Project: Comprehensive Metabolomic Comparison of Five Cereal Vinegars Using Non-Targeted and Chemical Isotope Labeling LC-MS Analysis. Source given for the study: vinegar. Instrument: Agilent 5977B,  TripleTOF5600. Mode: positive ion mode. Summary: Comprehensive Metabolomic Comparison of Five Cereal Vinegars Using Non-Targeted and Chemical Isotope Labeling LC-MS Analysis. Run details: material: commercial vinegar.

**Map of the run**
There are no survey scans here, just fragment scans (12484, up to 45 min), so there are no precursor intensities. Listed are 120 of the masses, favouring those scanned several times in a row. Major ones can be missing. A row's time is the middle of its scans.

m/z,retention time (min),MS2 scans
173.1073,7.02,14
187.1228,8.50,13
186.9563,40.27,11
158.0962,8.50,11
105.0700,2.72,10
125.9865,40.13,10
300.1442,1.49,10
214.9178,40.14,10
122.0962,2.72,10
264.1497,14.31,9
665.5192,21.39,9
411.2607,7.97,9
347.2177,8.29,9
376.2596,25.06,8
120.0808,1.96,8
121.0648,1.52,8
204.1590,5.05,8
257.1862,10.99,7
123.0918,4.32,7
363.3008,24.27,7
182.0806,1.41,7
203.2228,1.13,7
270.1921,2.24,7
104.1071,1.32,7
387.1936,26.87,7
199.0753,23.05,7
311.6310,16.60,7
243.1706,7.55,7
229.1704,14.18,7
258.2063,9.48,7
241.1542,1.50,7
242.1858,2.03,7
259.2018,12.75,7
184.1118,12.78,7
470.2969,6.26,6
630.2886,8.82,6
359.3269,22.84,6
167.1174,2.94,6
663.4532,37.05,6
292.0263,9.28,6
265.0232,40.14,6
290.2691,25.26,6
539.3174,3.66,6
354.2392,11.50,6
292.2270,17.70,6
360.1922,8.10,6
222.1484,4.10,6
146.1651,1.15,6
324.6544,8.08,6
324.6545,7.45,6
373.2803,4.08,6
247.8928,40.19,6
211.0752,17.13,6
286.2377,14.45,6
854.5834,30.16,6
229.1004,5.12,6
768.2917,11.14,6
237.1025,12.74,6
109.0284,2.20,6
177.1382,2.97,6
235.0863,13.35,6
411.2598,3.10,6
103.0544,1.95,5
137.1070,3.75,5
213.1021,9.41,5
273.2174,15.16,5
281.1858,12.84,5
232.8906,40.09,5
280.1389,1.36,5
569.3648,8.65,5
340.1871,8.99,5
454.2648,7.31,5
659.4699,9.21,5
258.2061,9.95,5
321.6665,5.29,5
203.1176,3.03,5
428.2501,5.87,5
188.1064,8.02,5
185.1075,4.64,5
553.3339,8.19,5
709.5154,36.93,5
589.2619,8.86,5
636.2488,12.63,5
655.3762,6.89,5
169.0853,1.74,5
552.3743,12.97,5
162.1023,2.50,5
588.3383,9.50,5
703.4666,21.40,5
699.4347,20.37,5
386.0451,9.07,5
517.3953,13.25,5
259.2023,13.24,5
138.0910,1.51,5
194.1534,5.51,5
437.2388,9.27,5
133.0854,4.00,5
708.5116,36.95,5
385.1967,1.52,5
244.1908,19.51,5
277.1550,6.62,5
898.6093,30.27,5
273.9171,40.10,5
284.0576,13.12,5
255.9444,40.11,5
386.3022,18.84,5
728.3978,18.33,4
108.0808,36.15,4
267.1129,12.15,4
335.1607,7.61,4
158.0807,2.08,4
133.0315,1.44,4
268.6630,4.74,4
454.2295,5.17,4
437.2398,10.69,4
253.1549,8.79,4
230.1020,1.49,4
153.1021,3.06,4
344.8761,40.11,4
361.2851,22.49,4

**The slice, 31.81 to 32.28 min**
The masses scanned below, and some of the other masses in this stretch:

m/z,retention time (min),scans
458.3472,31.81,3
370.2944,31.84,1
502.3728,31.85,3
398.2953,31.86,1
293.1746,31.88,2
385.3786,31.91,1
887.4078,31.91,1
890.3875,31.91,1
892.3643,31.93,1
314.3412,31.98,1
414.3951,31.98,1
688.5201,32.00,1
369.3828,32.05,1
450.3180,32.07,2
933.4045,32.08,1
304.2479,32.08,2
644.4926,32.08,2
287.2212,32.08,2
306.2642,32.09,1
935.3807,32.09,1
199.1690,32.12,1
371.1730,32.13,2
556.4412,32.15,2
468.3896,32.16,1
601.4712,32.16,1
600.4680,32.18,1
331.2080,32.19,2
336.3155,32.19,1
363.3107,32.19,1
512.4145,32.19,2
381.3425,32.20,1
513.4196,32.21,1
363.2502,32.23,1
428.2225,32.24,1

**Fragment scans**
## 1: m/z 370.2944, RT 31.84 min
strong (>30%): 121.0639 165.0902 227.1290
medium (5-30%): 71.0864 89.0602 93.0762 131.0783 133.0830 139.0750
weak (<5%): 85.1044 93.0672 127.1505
Ion C21H40NO4+, likely [M+NH4]+ of C21H36O4; structure open. Confidence 0.96. Class: Phenol ethers.
Chance of each structure for C21H36O4 [M+NH4]+:
CCCCCCC(C)(C)c1ccc(OCCOCCOCCO)cc1: 29%
something else: 71%
Peaks:
71.0864: C5H11+
121.0639: C8H9O+
139.0750: C8H11O2+
165.0902: C10H13O2+
227.1290: C12H19O4+

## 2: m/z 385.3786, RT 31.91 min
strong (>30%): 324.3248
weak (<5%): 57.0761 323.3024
Ion C23H49N2O2+, likely [M+H]+ of C23H48N2O2; structure open. Confidence 0.74.
Chance of each structure for C23H48N2O2 [M+H]+:
N,N-dimethyl-3-(octadecanoylamino)propan-1-amine oxide, CCCCCCCCCCCCCCCCCC(=O)NCCC[N+](C)(C)[O-]: 26%
N-[2-(2-hydroxyethylamino)ethyl]nonadecanamide, CCCCCCCCCCCCCCCCCCC(=O)NCCNCCO: 6%
something else: 68%
Peaks:
324.3248: C21H42NO+

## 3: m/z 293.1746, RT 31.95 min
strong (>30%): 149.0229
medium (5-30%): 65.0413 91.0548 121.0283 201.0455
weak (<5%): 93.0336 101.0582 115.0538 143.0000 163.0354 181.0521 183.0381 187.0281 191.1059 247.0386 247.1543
Tentatively 2-nonoxycarbonylbenzoic acid, CCCCCCCCCOC(=O)c1ccccc1C(=O)O or a related isomer (C17H24O4, [M+H]+). Confidence 0.51. Class: Benzene and substituted derivatives.
Chance of each structure for C17H24O4 [M+H]+:
2-nonoxycarbonylbenzoic acid, CCCCCCCCCOC(=O)c1ccccc1C(=O)O: 9%
monoisononyl phthalate, CC(C)CCCCCCOC(=O)c1ccccc1C(=O)O: 8%
something else: 83%
Peaks:
91.0548: C7H7+
121.0283: C7H5O2+
149.0229: C8H5O3+

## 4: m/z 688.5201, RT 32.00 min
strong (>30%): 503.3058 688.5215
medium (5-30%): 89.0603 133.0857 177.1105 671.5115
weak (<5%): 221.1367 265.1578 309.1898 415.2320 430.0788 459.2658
Ion C34H74NO12+, likely [M+NH4]+ of C34H70O12; structure open. Confidence 0.92. Class: Organooxygen compounds.
Chance of each structure for C34H70O12 [M+NH4]+:
CCCCCCCCCCCCOCCOCCOCCOCCOCCOCCOCCOCCOCCOCCOCCO: 15%
CCCCCCCCCCC(C)OCCOCCOCCOCCOCCOCCOCCOCCOCCOCCOCCO (in silico): 5%
something else: 80%
Peaks:
89.0603: C4H9O2+
133.0857: C6H13O3+
503.3058: C22H47O12+
688.5215: precursor

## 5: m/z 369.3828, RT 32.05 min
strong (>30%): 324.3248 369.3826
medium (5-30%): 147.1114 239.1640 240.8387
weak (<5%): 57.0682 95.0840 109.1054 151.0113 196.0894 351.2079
Ion formula C23H49N2O+; adduct and structure open. Confidence 0.95.
Peaks:
324.3248: C21H42NO+
369.3826: precursor

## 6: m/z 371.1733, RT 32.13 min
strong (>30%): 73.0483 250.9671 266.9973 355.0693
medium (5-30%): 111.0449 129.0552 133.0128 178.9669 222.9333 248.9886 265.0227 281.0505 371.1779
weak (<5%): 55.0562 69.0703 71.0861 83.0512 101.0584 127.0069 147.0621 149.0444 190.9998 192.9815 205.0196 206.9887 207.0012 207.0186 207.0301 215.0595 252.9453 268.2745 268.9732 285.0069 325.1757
Low-mass fragments fit 129.0552 C6H9O3+, 111.0449 C6H7O2+.

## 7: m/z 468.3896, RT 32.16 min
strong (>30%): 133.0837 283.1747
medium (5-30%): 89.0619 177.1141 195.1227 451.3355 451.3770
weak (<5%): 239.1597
Ion C24H54NO7+, likely [M+NH4]+ of C24H50O7; structure open. Confidence 0.95. Class: Organooxygen compounds.
Chance of each structure for C24H50O7 [M+NH4]+:
Hexaethylene glycol monododecyl ether, CCCCCCCCCCCCOCCOCCOCCOCCOCCOCCO: 45%
CCCCCCCCCCC(C)OCCOCCOCCOCCOCCOCCO (in silico): 4%
CCCCCCCC(CCCC)OCCOCCOCCOCCOCCOCCO: 3%
something else: 48%
Peaks:
195.1227: C8H19O5+
283.1747: C12H27O7+

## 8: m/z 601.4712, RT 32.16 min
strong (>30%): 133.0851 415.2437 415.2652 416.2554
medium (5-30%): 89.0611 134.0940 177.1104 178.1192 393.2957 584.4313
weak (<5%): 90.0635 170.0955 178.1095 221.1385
Ion formula C30H66NO10+; adduct and structure open. The selected precursor is its M+1 isotope peak.

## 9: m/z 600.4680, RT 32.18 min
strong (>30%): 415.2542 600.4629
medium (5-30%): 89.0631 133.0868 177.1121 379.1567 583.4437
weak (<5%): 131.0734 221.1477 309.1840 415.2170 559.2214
Precursor loses NH3 to 583.4437. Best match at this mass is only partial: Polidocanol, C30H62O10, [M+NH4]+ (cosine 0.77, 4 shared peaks).

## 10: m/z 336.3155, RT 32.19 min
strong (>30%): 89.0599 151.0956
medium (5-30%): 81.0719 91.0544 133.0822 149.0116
Low-mass fragments fit 91.0544 C7H7+, 89.0599 C4H9O2+. Commonly read as 91.0544 (benzyl or tropylium), 89.0599 (polyethylene glycol unit), though other structures fit.

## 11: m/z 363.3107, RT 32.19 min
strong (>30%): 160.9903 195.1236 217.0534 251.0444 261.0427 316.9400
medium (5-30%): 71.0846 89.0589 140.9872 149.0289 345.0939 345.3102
Low-mass fragments fit 89.0589 C4H9O2+, 71.0846 C5H11+. Commonly read as 89.0589 (polyethylene glycol unit), though other structures fit.

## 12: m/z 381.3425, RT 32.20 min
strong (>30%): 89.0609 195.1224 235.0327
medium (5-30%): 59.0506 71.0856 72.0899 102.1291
Low-mass fragments fit 89.0609 C4H9O2+, 71.0856 C5H11+. Commonly read as 89.0609 (polyethylene glycol unit), though other structures fit.

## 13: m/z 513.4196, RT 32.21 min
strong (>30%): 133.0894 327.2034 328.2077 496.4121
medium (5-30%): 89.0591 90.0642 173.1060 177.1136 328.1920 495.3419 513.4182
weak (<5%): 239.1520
Ion formula C26H58NO8+; adduct and structure open. Confidence 0.94. Class: Organooxygen compounds. The selected precursor is its M+1 isotope peak.

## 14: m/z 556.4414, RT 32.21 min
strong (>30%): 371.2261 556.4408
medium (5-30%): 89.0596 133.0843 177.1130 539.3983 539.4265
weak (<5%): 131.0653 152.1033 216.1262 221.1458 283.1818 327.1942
Tentatively Octaethylene glycol monododecyl ether, CCCCCCCCCCCCOCCOCCOCCOCCOCCOCCOCCOCCO or a related isomer (C28H58O9, [M+NH4]+). Confidence 0.66. Class: Organooxygen compounds. A better scan would help confirm this.
Peaks:
89.0596: C4H9O2+
177.1130: C8H17O4+
371.2261: C16H35O9+
556.4408: precursor

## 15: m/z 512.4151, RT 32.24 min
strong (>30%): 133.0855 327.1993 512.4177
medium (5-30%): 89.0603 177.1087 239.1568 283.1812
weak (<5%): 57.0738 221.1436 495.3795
Ion C26H58NO8+, likely [M+NH4]+ of C26H54O8; structure open. Confidence 0.95. Class: Organooxygen compounds.
Chance of each structure for C26H54O8 [M+NH4]+:
Dodecylheptaglycol, CCCCCCCCCCCCOCCOCCOCCOCCOCCOCCOCCO: 18%
CCCCCCCCCCC(C)OCCOCCOCCOCCOCCOCCOCCO (in silico): 7%
CCCCCCCC(CCCC)OCCOCCOCCOCCOCCOCCOCCO: 6%
something else: 69%
Peaks:
89.0603: C4H9O2+
133.0855: C6H13O3+
327.1993: C14H31O8+
512.4177: precursor

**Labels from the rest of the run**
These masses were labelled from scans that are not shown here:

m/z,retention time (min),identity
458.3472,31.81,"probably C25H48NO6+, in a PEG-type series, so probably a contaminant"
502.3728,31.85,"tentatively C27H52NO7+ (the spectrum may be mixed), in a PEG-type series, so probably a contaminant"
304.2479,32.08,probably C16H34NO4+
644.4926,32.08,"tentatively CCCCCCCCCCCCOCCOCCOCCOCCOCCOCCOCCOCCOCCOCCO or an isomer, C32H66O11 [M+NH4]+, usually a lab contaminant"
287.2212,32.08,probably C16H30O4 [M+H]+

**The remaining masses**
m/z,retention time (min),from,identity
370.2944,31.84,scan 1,probably C21H36O4 [M+NH4]+
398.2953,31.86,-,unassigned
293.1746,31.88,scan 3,"tentatively 2-nonoxycarbonylbenzoic acid or an isomer, C17H24O4 [M+H]+, usually a lab contaminant"
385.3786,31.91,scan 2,probably C23H48N2O2 [M+H]+
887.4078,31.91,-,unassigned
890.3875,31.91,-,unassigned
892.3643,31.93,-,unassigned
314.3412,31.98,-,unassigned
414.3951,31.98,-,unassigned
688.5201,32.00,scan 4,probably C34H70O12 [M+NH4]+
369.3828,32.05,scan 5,C23H49N2O+
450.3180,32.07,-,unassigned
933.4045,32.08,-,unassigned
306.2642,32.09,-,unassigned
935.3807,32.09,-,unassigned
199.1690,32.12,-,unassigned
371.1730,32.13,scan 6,unassigned
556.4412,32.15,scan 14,"tentatively Octaethylene glycol monododecyl ether or an isomer, C28H58O9 [M+NH4]+, usually a lab contaminant"
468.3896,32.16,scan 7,probably C24H50O7 [M+NH4]+
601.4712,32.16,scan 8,perhaps an isotope peak of C30H66NO10+
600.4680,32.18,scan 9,unassigned
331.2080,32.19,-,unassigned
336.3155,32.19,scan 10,unassigned
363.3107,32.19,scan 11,unassigned
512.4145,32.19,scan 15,probably C26H54O8 [M+NH4]+
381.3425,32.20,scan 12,unassigned
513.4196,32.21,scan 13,perhaps an isotope peak of C26H58NO8+
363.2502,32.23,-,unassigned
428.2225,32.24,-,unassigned